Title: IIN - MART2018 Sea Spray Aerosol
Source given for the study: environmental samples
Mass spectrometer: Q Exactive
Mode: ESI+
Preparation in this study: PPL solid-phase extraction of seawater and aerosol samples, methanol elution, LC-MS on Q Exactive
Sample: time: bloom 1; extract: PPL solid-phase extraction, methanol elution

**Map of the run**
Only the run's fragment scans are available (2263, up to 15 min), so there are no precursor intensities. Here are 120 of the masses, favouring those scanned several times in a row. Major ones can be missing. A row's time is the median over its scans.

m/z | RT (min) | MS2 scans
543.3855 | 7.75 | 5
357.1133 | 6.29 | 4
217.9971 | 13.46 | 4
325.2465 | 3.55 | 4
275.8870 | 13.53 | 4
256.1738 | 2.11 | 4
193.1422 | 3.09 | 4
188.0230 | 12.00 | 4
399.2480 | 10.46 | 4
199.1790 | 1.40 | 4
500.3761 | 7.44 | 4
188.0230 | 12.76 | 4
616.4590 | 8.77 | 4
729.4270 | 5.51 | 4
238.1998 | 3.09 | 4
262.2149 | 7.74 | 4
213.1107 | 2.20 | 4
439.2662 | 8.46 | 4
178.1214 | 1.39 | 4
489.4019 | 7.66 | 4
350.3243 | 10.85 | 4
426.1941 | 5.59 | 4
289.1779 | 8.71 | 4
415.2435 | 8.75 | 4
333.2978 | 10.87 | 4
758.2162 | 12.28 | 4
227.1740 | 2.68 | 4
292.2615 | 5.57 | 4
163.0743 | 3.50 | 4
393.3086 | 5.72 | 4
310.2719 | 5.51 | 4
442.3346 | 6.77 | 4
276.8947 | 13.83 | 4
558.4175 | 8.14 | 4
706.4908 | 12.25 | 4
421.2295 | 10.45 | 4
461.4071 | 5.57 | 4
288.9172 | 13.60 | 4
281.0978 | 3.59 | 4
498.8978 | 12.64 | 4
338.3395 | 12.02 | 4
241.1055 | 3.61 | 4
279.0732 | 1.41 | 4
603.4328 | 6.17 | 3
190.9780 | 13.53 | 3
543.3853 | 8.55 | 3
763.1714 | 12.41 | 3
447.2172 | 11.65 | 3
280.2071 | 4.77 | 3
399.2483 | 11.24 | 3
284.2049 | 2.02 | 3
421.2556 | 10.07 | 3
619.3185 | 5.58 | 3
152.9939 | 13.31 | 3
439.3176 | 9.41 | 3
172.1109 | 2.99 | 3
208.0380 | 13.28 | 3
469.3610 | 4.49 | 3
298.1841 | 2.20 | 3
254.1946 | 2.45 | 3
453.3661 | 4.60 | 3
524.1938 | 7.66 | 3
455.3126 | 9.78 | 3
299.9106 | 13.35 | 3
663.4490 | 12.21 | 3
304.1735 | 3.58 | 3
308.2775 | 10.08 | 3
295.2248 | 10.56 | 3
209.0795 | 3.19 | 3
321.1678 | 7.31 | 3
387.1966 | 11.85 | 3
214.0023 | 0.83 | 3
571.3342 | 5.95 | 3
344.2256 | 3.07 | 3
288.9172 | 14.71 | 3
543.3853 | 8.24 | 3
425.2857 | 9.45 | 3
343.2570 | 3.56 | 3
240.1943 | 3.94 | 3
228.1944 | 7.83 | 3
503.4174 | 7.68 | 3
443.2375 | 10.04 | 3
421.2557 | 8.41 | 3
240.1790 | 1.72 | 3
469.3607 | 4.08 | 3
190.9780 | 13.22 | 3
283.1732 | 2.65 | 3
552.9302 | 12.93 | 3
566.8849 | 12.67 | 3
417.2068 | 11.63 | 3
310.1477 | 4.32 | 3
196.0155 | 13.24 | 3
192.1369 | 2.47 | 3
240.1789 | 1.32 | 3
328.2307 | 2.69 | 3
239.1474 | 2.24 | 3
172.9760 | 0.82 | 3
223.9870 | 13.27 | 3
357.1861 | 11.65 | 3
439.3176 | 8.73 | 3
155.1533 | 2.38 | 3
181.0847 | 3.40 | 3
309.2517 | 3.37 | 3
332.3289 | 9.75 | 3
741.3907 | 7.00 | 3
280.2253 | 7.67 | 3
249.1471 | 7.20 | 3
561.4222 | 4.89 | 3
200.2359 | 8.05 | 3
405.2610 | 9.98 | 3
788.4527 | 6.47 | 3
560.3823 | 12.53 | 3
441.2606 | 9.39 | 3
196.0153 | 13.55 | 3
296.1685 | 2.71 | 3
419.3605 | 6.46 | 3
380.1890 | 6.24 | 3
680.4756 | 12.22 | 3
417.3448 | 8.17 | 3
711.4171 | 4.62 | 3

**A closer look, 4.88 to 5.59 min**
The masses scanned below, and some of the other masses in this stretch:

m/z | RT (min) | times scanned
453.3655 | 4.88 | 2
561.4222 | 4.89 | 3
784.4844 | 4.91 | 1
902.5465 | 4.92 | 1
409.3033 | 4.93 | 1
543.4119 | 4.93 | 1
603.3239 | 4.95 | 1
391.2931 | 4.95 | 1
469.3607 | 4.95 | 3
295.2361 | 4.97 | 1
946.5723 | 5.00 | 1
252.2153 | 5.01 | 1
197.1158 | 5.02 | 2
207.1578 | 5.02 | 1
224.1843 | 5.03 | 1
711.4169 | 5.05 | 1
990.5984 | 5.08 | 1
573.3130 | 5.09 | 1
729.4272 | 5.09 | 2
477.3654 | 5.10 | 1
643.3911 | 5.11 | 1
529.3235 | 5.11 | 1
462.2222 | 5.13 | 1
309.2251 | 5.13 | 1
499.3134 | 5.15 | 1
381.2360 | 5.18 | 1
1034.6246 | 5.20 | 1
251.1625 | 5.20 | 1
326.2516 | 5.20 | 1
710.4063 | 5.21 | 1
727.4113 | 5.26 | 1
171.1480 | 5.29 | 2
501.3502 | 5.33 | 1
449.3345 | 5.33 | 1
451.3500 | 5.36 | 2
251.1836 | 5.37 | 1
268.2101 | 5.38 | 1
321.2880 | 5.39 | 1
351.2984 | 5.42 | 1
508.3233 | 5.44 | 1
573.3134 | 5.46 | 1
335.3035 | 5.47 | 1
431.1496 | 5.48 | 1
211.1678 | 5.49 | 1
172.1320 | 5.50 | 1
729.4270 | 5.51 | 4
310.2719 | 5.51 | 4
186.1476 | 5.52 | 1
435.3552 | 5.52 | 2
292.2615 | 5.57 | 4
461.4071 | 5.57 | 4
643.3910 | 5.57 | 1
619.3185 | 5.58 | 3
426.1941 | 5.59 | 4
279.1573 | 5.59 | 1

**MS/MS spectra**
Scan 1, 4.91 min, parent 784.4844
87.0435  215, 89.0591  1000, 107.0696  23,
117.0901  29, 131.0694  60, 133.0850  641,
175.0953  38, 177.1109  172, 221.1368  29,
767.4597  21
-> [M+NH4]+ of C34H70O18, probably HO-PEG17-OH, OCCOCCOCCOCCOCCOCCOCCOCCOCCOCCOCCOCCOCCOCCOCCOCCOCCO. Class: Organooxygen compounds.
Assigned peaks: m/z 87.0435 C4H7O2+; m/z 89.0591 C4H9O2+ (*CCOCCO); m/z 131.0694 C6H11O3+; m/z 133.0850 C6H13O3+ (*CCOCCOCCO); m/z 177.1109 C8H17O4+ (*CCOCCOCCOCCO)
Chance of each structure for C34H70O18 [M+NH4]+: HO-PEG17-OH, OCCOCCOCCOCCOCCOCCOCCOCCOCCOCCOCCOCCOCCOCCOCCOCCOCCO, p=0.87; not listed, p=0.13

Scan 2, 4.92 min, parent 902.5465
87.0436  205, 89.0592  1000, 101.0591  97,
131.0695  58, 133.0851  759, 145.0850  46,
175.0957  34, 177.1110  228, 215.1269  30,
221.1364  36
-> Best ion formula, uncertain: C39H84NO21+.
Assigned peaks: m/z 87.0436 C4H7O2+; m/z 89.0592 C4H9O2+; m/z 101.0591 C5H9O2+; m/z 131.0695 C6H11O3+; m/z 133.0851 C6H13O3+; m/z 145.0850 C7H13O3+; m/z 177.1110 C8H17O4+

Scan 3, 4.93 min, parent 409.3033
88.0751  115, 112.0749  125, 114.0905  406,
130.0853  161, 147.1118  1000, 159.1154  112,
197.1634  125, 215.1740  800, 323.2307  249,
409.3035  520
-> Ion C23H41N2O4+, likely [M+H]+ of C23H40N2O4; structure open.
Assigned peaks: m/z 88.0751 C4H10NO+; m/z 112.0749 C6H10NO+; m/z 114.0905 C6H12NO+; m/z 130.0853 C6H12NO2+; m/z 147.1118 C6H15N2O2+; m/z 159.1154 C12H15+; m/z 197.1634 C11H21N2O+; m/z 215.1740 C11H23N2O2+; m/z 323.2307 C18H31N2O3+ (C5H10O lost); m/z 409.3035 C23H41N2O4+ (precursor)

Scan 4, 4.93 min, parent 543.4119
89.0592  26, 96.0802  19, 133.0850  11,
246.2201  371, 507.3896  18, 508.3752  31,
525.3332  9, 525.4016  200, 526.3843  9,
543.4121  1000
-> Ion formula C33H55N2O4+; adduct and structure open.
Assigned peaks: m/z 96.0802 C6H10N+; m/z 246.2201 C17H28N+; m/z 508.3752 C33H50NO3+ (H2O + NH3 lost); m/z 525.4016 C33H53N2O3+ (H2O lost); m/z 543.4121 C33H55N2O4+ (precursor)

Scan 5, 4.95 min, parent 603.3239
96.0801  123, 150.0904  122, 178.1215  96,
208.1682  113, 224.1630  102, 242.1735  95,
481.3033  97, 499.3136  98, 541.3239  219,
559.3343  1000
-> Best ion formula, uncertain: C32H47N2O9+.
Assigned peaks: m/z 96.0801 C6H10N+; m/z 150.0904 C9H12NO+; m/z 178.1215 C11H16NO+; m/z 208.1682 C13H22NO+; m/z 224.1630 C13H22NO2+; m/z 242.1735 C13H24NO3+; m/z 481.3033 C29H41N2O4+; m/z 499.3136 C29H43N2O5+; m/z 541.3239 C31H45N2O6+ (CH2O3 lost); m/z 559.3343 C31H47N2O7+ (CO2 lost)

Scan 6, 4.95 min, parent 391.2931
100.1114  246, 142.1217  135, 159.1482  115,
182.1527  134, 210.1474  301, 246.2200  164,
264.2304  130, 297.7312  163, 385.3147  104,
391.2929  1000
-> Best ion formula, uncertain: C23H39N2O3+. This scan alone may not settle the call.
Assigned peaks: m/z 100.1114 C6H14N+; m/z 142.1217 C8H16NO+; m/z 159.1482 C8H19N2O+; m/z 182.1527 C11H20NO+; m/z 210.1474 C12H20NO2+; m/z 246.2200 C17H28N+; m/z 264.2304 C17H30NO+; m/z 391.2929 C23H39N2O3+ (precursor)

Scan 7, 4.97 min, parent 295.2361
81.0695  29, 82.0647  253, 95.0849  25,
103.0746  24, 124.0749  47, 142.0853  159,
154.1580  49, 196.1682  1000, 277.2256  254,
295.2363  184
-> Ion formula C17H31N2O2+; adduct and structure open.
Assigned peaks: m/z 82.0647 C5H8N+; m/z 124.0749 C7H10NO+; m/z 142.0853 C7H12NO2+; m/z 154.1580 C10H20N+; m/z 196.1682 C12H22NO+ (C5H9NO lost); m/z 277.2256 C17H29N2O+ (H2O lost); m/z 295.2363 C17H31N2O2+ (precursor)

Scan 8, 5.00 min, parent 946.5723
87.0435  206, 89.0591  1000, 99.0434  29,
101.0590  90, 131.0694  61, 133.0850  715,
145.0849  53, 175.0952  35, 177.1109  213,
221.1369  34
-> Ion C41H88NO22+, likely [M+NH4]+ of C41H84O22; structure open.
Assigned peaks: m/z 87.0435 C4H7O2+; m/z 89.0591 C4H9O2+; m/z 101.0590 C5H9O2+; m/z 131.0694 C6H11O3+; m/z 133.0850 C6H13O3+; m/z 145.0849 C7H13O3+; m/z 177.1109 C8H17O4+

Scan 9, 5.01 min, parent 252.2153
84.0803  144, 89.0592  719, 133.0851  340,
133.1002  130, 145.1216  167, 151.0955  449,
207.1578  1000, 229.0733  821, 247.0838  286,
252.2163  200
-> Ion C12H30NO4+, likely [M+NH4]+ of C12H26O4; structure open. This scan alone may not settle the call.
Assigned peaks: m/z 89.0592 C4H9O2+; m/z 133.0851 C6H13O3+; m/z 133.1002 C10H13+; m/z 151.0955 C6H15O4+; m/z 207.1578 C10H23O4+ (C2H7N lost); m/z 252.2163 C12H30NO4+ (precursor)

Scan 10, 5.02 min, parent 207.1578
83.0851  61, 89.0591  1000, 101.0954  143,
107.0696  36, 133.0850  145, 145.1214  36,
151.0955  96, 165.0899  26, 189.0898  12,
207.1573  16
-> [M+H]+ of C10H22O4: Triethylene glycol monobutyl ether, CCCCOCCOCCOCCO.
Assigned peaks: m/z 83.0851 C6H11+; m/z 89.0591 C4H9O2+ (*CCOCCO); m/z 101.0954 C6H13O+ (*CCOCCCC); m/z 133.0850 C6H13O3+ (*CCOCCOCCO); m/z 151.0955 C6H15O4+ (*OCCOCCOCCO); m/z 207.1573 C10H23O4+ (precursor)
Chance of each structure for C10H22O4 [M+H]+: Triethylene glycol monobutyl ether, CCCCOCCOCCOCCO, p=0.98; not listed, p=0.02

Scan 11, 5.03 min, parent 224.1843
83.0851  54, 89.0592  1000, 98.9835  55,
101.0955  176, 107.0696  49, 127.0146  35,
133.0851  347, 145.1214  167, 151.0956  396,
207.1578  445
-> Elutes with scan 10, and the two masses fit one molecule, C10H22O4, as [M+H]+ there and [M+NH4]+ here. [M+NH4]+ of C10H22O4: Triethylene glycol monobutyl ether, CCCCOCCOCCOCCO.
Assigned peaks: m/z 83.0851 C6H11+; m/z 89.0592 C4H9O2+ (*CCOCCO); m/z 101.0955 C6H13O+ (*CCOCCCC); m/z 107.0696 C4H11O3+ (*OCCOCCO); m/z 145.1214 C8H17O2+ (*CCOCCOCCCC); m/z 151.0956 C6H15O4+ (*OCCOCCOCCO); m/z 207.1578 C10H23O4+ (NH3 lost)
Chance of each structure for C10H22O4 [M+NH4]+: Triethylene glycol monobutyl ether, CCCCOCCOCCOCCO, p=0.96; not listed, p=0.04

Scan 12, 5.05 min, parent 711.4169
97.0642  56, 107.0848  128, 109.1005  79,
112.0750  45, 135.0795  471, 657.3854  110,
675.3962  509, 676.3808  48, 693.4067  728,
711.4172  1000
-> Best ion formula, uncertain: C40H59N2O9+.
Assigned peaks: m/z 97.0642 C6H9O+; m/z 107.0848 C8H11+; m/z 109.1005 C8H13+; m/z 112.0750 C6H10NO+; m/z 135.0795 C9H11O+; m/z 657.3854 C40H53N2O6+ (3 H2O lost); m/z 675.3962 C40H55N2O7+ (2 H2O lost); m/z 676.3808 C40H54NO8+ (H2O + NH3 lost); m/z 693.4067 C40H57N2O8+ (H2O lost); m/z 711.4172 C40H59N2O9+ (precursor)

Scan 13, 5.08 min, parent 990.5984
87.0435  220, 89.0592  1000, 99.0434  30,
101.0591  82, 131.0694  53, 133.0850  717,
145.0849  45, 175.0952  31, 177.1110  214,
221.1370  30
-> Low-mass fragments fit 133.0850 C6H13O3+, 131.0694 C6H11O3+, 101.0591 C5H9O2+, 89.0592 C4H9O2+, 87.0435 C4H7O2+. No confident formula. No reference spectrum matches.

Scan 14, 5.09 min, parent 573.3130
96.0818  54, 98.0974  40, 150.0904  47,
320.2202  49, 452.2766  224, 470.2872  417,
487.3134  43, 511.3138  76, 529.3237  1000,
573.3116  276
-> Best ion formula, uncertain: C31H45N2O8+.
Assigned peaks: m/z 150.0904 C9H12NO+; m/z 320.2202 C19H30NO3+; m/z 452.2766 C28H38NO4+; m/z 470.2872 C28H40NO5+; m/z 487.3134 C28H43N2O5+ (C3H2O3 lost); m/z 511.3138 C30H43N2O5+ (CH2O3 lost); m/z 529.3237 C30H45N2O6+ (CO2 lost); m/z 573.3116 C31H45N2O8+ (precursor)

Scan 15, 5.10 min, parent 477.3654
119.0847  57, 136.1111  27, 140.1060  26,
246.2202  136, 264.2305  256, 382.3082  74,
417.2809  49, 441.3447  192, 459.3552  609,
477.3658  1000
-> Ion C28H49N2O4+, likely [M+H]+ of C28H48N2O4; structure open.
Assigned peaks: m/z 119.0847 C9H11+; m/z 136.1111 C9H14N+; m/z 140.1060 C8H14NO+; m/z 246.2202 C17H28N+; m/z 264.2305 C17H30NO+; m/z 382.3082 C26H40NO+; m/z 441.3447 C28H45N2O2+ (2 H2O lost); m/z 459.3552 C28H47N2O3+ (H2O lost); m/z 477.3658 C28H49N2O4+ (precursor)

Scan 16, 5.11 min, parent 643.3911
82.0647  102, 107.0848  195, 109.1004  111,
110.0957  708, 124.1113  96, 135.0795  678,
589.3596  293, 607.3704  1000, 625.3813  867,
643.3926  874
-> Ion C36H55N2O8+, likely [M+H]+ of C36H54N2O8; structure open.
Assigned peaks: m/z 82.0647 C5H8N+; m/z 107.0848 C8H11+; m/z 109.1004 C8H13+; m/z 110.0957 C7H12N+; m/z 124.1113 C8H14N+; m/z 135.0795 C9H11O+; m/z 589.3596 C36H49N2O5+ (3 H2O lost); m/z 607.3704 C36H51N2O6+ (2 H2O lost); m/z 625.3813 C36H53N2O7+ (H2O lost); m/z 643.3926 C36H55N2O8+ (precursor)

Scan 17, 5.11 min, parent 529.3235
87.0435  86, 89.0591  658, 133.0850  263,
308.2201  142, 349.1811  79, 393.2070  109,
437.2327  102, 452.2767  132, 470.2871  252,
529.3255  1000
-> Candidate ion formulas, none certain: C30H45N2O6+ 0.88. Top candidate: [M+H]+ of C30H44N2O6. If C30H45N2O6+: assigned ions: 470.2871 C28H40NO5+, 452.2767 C28H38NO4+, 308.2201 C18H30NO3+, 87.0435 C4H7O2+. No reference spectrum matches.

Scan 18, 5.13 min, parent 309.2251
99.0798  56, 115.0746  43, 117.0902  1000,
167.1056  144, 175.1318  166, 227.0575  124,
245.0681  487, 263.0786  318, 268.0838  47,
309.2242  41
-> Ion C15H33O6+, likely [M+H]+ of C15H32O6; structure open.
Assigned peaks: m/z 99.0798 C6H11O+; m/z 115.0746 C6H11O2+; m/z 117.0902 C6H13O2+; m/z 167.1056 C10H15O2+; m/z 175.1318 C9H19O3+; m/z 309.2242 C15H33O6+ (precursor)
Chance of each structure for C15H32O6 [M+H]+: OCCCOCCCOCCCOCCCOCCCO, p=0.09; PPG (5), CC(O)COC(C)COC(C)COC(C)COC(C)CO, p=0.06; not listed, p=0.85

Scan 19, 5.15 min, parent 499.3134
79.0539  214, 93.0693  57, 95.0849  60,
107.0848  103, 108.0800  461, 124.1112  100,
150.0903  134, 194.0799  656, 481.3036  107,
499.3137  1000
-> Best ion formula, uncertain: C29H43N2O5+.
Assigned peaks: m/z 79.0539 C6H7+; m/z 93.0693 C7H9+; m/z 95.0849 C7H11+; m/z 107.0848 C8H11+; m/z 108.0800 C7H10N+; m/z 124.1112 C8H14N+; m/z 150.0903 C9H12NO+; m/z 194.0799 C10H12NO3+; m/z 481.3036 C29H41N2O4+ (H2O lost); m/z 499.3137 C29H43N2O5+ (precursor)

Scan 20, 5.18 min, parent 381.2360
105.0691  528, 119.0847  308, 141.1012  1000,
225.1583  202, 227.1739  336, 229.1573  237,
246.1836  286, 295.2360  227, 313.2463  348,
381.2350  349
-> Losses from the precursor: C3H2O3 to 295.2360. Candidate ion formulas, none certain: C20H33N2O5+ 0.78. If C20H33N2O5+: fragment formulas: 295.2360 C17H31N2O2+, 246.1836 C16H24NO+, 229.1573 C16H21O+, 227.1739 C12H23N2O2+, 225.1583 C12H21N2O2+, 141.1012 C7H13N2O+, 119.0847 C9H11+, 105.0691 C8H9+. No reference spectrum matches.

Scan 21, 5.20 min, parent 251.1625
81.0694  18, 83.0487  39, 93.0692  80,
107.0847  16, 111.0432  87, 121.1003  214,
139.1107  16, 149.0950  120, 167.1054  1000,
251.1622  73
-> Ion C15H23O3+, likely [M+H]+ of C15H22O3; structure open.
Assigned peaks: m/z 93.0692 C7H9+; m/z 111.0432 C6H7O2+; m/z 121.1003 C9H13+; m/z 149.0950 C10H13O+; m/z 167.1054 C10H15O2+ (C5H8O lost); m/z 251.1622 C15H23O3+ (precursor)

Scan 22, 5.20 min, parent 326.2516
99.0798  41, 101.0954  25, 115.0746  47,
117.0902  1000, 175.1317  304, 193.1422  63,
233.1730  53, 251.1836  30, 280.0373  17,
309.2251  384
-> Elutes with scan 18, and together they fit one molecule, C15H32O6, as [M+H]+ there and [M+NH4]+ here. [M+NH4]+ of C15H32O6; a weak lead is PPG (5), CC(O)COC(C)COC(C)COC(C)COC(C)CO or something close to it. Class: Organooxygen compounds.
Assigned peaks: m/z 99.0798 C6H11O+; m/z 115.0746 C6H11O2+; m/z 117.0902 C6H13O2+; m/z 175.1317 C9H19O3+; m/z 193.1422 C9H21O4+; m/z 233.1730 C12H25O4+; m/z 309.2251 C15H33O6+ (NH3 lost)
Chance of each structure for C15H32O6 [M+NH4]+: PPG (5), CC(O)COC(C)COC(C)COC(C)COC(C)CO, p=0.33; OCCCOCCCOCCCOCCCOCCCO, p=0.22; CC(O)COCC(C)OCC(C)OCC(C)OCC(C)O (in silico), p=0.06; CC(O)COC(C)COCC(C)OCC(C)OCC(C)O, p=0.04; CC(O)COCC(C)OC(C)COCC(C)OC(C)CO, p=0.03; not listed, p=0.32

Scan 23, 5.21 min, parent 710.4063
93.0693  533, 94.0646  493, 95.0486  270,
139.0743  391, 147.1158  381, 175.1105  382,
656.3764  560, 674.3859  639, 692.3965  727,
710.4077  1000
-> Ion formula C37H60NO12+; adduct and structure open.
Assigned peaks: m/z 93.0693 C7H9+; m/z 94.0646 C6H8N+; m/z 95.0486 C6H7O+; m/z 139.0743 C8H11O2+; m/z 147.1158 C11H15+; m/z 175.1105 C12H15O+; m/z 656.3764 C37H54NO9+ (3 H2O lost); m/z 674.3859 C37H56NO10+ (2 H2O lost); m/z 692.3965 C37H58NO11+ (H2O lost); m/z 710.4077 C37H60NO12+ (precursor)

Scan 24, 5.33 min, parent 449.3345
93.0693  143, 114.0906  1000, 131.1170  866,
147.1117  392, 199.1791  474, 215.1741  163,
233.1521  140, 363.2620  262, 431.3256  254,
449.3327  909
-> Ion formula C26H45N2O4+; adduct and structure open.
Assigned peaks: m/z 93.0693 C7H9+; m/z 114.0906 C6H12NO+; m/z 131.1170 C6H15N2O+; m/z 147.1117 C6H15N2O2+; m/z 199.1791 C11H23N2O+; m/z 215.1741 C11H23N2O2+; m/z 233.1521 C15H21O2+; m/z 363.2620 C21H35N2O3+ (C5H10O lost); m/z 449.3327 C26H45N2O4+ (precursor)

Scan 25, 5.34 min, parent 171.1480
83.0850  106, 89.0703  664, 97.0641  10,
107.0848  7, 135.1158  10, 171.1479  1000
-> Ion C9H19N2O+, likely [M+H]+ of C9H18N2O; structure open.
Assigned peaks: m/z 83.0850 C6H11+ (C3H8N2O lost); m/z 89.0703 C3H9N2O+ (C6H10 lost); m/z 171.1479 C9H19N2O+ (precursor)

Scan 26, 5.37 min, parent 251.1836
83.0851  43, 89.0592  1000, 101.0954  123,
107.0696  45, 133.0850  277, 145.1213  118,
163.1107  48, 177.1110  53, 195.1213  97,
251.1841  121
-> Tentative: Tetraethyleneglycol monobutyl ether (C12H26O5, [M+H]+), CCCCOCCOCCOCCOCCO, or a close isomer.
Assigned peaks: m/z 83.0851 C6H11+; m/z 89.0592 C4H9O2+; m/z 101.0954 C6H13O+; m/z 107.0696 C4H11O3+; m/z 133.0850 C6H13O3+; m/z 145.1213 C8H17O2+; m/z 177.1110 C8H17O4+ (C4H10O lost); m/z 195.1213 C8H19O5+ (C4H8 lost); m/z 251.1841 C12H27O5+ (precursor)

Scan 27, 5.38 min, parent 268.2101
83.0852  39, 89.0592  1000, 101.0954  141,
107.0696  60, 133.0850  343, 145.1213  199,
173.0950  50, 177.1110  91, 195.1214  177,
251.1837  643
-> Elutes with scan 26, and together they fit one molecule, C12H26O5, as [M+H]+ there and [M+NH4]+ here. [M+NH4]+ of C12H26O5: Tetraethyleneglycol monobutyl ether, CCCCOCCOCCOCCOCCO.
Assigned peaks: m/z 89.0592 C4H9O2+ (*CCOCCO); m/z 101.0954 C6H13O+ (*CCOCCCC); m/z 107.0696 C4H11O3+ (*OCCOCCO); m/z 133.0850 C6H13O3+ (*CCOCCOCCO); m/z 145.1213 C8H17O2+ (*CCOCCOCCCC); m/z 195.1214 C8H19O5+ (*OCCOCCOCCOCCO); m/z 251.1837 C12H27O5+ (NH3 lost)
Chance of each structure for C12H26O5 [M+NH4]+: Tetraethyleneglycol monobutyl ether, CCCCOCCOCCOCCOCCO, p=0.91; not listed, p=0.09

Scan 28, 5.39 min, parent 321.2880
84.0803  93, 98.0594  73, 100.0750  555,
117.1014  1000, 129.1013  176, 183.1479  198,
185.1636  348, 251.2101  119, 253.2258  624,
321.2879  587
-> Best ion formula, uncertain: C20H37N2O+.
Assigned peaks: m/z 84.0803 C5H10N+; m/z 98.0594 C5H8NO+; m/z 100.0750 C5H10NO+; m/z 117.1014 C5H13N2O+; m/z 129.1013 C6H13N2O+; m/z 183.1479 C10H19N2O+; m/z 185.1636 C10H21N2O+; m/z 251.2101 C15H27N2O+ (C5H10 lost); m/z 253.2258 C15H29N2O+ (C5H8 lost); m/z 321.2879 C20H37N2O+ (precursor)

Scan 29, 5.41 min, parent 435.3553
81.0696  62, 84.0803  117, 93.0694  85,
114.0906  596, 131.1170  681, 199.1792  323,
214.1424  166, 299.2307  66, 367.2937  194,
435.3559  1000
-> Ion C26H47N2O3+, likely [M+H]+ of C26H46N2O3; structure open.
Assigned peaks: m/z 81.0696 C6H9+; m/z 84.0803 C5H10N+; m/z 93.0694 C7H9+; m/z 114.0906 C6H12NO+; m/z 131.1170 C6H15N2O+; m/z 199.1792 C11H23N2O+; m/z 214.1424 C11H20NO3+; m/z 299.2307 C16H31N2O3+; m/z 367.2937 C21H39N2O3+ (C5H8 lost); m/z 435.3559 C26H47N2O3+ (precursor)

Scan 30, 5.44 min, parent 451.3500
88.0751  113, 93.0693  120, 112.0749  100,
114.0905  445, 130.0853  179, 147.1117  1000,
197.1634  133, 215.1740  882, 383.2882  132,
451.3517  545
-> Best ion formula, uncertain: C26H47N2O4+.
Assigned peaks: m/z 88.0751 C4H10NO+; m/z 93.0693 C7H9+; m/z 112.0749 C6H10NO+; m/z 114.0905 C6H12NO+; m/z 130.0853 C6H12NO2+; m/z 147.1117 C6H15N2O2+; m/z 197.1634 C11H21N2O+; m/z 215.1740 C11H23N2O2+; m/z 383.2882 C21H39N2O4+ (C5H8 lost); m/z 451.3517 C26H47N2O4+ (precursor)

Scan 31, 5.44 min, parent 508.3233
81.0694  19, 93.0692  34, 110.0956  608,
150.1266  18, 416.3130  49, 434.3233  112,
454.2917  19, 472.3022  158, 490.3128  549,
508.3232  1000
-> Ion formula C28H46NO7+; adduct and structure open.
Assigned peaks: m/z 93.0692 C7H9+; m/z 110.0956 C7H12N+; m/z 416.3130 C26H42NO3+ (C2H4O4 lost); m/z 434.3233 C26H44NO4+ (C2H2O3 lost); m/z 472.3022 C28H42NO5+ (2 H2O lost); m/z 490.3128 C28H44NO6+ (H2O lost); m/z 508.3232 C28H46NO7+ (precursor)

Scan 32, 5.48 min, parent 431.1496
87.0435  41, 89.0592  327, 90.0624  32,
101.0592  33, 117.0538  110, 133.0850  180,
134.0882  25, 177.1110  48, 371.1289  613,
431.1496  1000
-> Ion C17H28NaO11+, likely [M+Na]+ of C17H28O11; structure open. Another ion of the same compound would help confirm this.
Assigned peaks: m/z 87.0435 C4H7O2+; m/z 89.0592 C4H9O2+; m/z 101.0592 C5H9O2+; m/z 117.0538 C5H9O3+; m/z 133.0850 C6H13O3+; m/z 177.1110 C8H17O4+; m/z 371.1289 C15H24NaO9+ (C2H4O2 lost); m/z 431.1496 C17H28NaO11+ (precursor)

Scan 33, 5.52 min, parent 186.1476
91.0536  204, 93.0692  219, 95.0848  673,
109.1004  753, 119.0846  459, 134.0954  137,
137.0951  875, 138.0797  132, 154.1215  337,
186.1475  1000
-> Ion formula C10H20NO2+; adduct and structure open.
Assigned peaks: m/z 91.0536 C7H7+; m/z 93.0692 C7H9+; m/z 95.0848 C7H11+ (C3H9NO2 lost); m/z 109.1004 C8H13+ (C2H7NO2 lost); m/z 119.0846 C9H11+; m/z 134.0954 C9H12N+; m/z 137.0951 C9H13O+; m/z 154.1215 C9H16NO+ (CH4O lost); m/z 186.1475 C10H20NO2+ (precursor)

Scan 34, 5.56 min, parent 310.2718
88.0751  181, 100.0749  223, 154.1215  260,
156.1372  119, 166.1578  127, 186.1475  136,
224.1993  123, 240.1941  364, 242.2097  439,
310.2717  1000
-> Ion formula C19H36NO2+; adduct and structure open.
Assigned peaks: m/z 88.0751 C4H10NO+; m/z 100.0749 C5H10NO+; m/z 154.1215 C9H16NO+; m/z 156.1372 C9H18NO+; m/z 166.1578 C11H20N+; m/z 186.1475 C10H20NO2+; m/z 224.1993 C14H26NO+ (C5H10O lost); m/z 240.1941 C14H26NO2+ (C5H10 lost); m/z 242.2097 C14H28NO2+ (C5H8 lost); m/z 310.2717 C19H36NO2+ (precursor)

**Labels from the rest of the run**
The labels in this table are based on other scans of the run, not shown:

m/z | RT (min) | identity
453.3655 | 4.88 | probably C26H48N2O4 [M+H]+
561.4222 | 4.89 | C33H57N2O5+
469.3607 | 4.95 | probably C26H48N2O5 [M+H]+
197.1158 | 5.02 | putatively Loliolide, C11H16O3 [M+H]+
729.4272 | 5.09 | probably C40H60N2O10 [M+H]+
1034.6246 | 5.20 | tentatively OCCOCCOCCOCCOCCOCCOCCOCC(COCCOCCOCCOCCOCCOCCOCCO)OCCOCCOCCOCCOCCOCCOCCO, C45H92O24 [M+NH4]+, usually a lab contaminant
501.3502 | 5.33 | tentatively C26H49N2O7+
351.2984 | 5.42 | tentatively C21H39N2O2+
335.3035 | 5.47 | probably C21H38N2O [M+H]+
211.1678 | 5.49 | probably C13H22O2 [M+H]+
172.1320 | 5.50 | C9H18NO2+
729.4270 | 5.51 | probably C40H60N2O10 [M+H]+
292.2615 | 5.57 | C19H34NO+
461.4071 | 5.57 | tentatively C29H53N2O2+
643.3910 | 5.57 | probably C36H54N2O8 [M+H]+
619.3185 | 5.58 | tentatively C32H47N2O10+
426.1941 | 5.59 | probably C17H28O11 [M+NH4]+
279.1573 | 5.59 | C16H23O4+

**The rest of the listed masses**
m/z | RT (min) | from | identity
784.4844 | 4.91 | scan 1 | likely HO-PEG17-OH, C34H70O18 [M+NH4]+, usually a lab contaminant
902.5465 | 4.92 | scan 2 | tentatively C39H84NO21+, in a PEG-type series, so probably a contaminant
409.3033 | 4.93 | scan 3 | probably C23H40N2O4 [M+H]+
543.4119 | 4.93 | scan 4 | C33H55N2O4+
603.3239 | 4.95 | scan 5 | tentatively C32H47N2O9+
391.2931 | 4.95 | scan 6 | tentatively C23H39N2O3+
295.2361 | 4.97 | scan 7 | C17H31N2O2+
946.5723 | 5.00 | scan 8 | probably C41H84O22 [M+NH4]+, in a PEG-type series, so probably a contaminant
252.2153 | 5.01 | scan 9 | probably C12H26O4 [M+NH4]+
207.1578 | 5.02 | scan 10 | Triethylene glycol monobutyl ether, C10H22O4 [M+H]+, usually a lab contaminant
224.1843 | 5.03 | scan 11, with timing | probably [M+NH4]+ of the molecule that gives 207.1578 (Triethylene glycol monobutyl ether), usually a lab contaminant
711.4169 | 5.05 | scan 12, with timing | probably [M+H-H2O]+ of the molecule that gives 729.4272 (C40H60N2O10)
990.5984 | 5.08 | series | probably a PEG-type polymer or detergent, in a series 44.026 Da apart in neutral mass
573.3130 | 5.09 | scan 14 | tentatively C31H45N2O8+
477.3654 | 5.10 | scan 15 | probably C28H48N2O4 [M+H]+
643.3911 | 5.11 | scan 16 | probably C36H54N2O8 [M+H]+
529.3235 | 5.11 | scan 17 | unknown
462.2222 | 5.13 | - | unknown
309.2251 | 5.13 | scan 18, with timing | probably [M+H]+ of the molecule that gives 326.2516 (tentatively PPG (5) or an isomer), usually a lab contaminant
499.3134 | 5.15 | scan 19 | tentatively C29H43N2O5+
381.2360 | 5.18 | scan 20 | unknown
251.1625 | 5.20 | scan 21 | probably C15H22O3 [M+H]+
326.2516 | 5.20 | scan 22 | tentatively PPG (5) or an isomer, C15H32O6 [M+NH4]+, usually a lab contaminant
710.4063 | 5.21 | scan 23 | C37H60NO12+
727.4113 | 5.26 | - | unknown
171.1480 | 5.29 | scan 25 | probably C9H18N2O [M+H]+
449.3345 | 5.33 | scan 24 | C26H45N2O4+
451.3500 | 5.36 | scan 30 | tentatively C26H47N2O4+
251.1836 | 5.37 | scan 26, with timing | probably [M+H]+ of the molecule that gives 268.2101 (Tetraethyleneglycol monobutyl ether), usually a lab contaminant
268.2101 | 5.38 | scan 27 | Tetraethyleneglycol monobutyl ether, C12H26O5 [M+NH4]+, usually a lab contaminant
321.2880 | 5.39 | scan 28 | tentatively C20H37N2O+
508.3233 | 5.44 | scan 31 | C28H46NO7+
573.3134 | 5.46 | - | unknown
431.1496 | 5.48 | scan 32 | probably C17H28O11 [M+Na]+
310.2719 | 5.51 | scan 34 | C19H36NO2+
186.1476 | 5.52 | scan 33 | C10H20NO2+
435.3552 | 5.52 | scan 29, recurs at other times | probably C26H46N2O3 [M+H]+ (perhaps background, or a peak's tail)

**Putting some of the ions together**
- At 5.02 min, 2 masses probably come from one molecule, Triethylene glycol monobutyl ether (C10H22O4), usually a lab contaminant: 207.1578 [M+H]+ and 224.1843 [M+NH4]+.
- At 5.09 min, 2 masses probably come from one molecule, C40H60N2O10: 729.4272 [M+H]+ and 711.4169 [M+H-H2O]+.
- At 5.20 min, 2 masses probably come from one molecule, tentatively PPG (5) or an isomer (C15H32O6), usually a lab contaminant: 326.2516 [M+NH4]+ and 309.2251 [M+H]+.
- At 5.38 min, 2 masses probably come from one molecule, Tetraethyleneglycol monobutyl ether (C12H26O5), usually a lab contaminant: 268.2101 [M+NH4]+ and 251.1836 [M+H]+.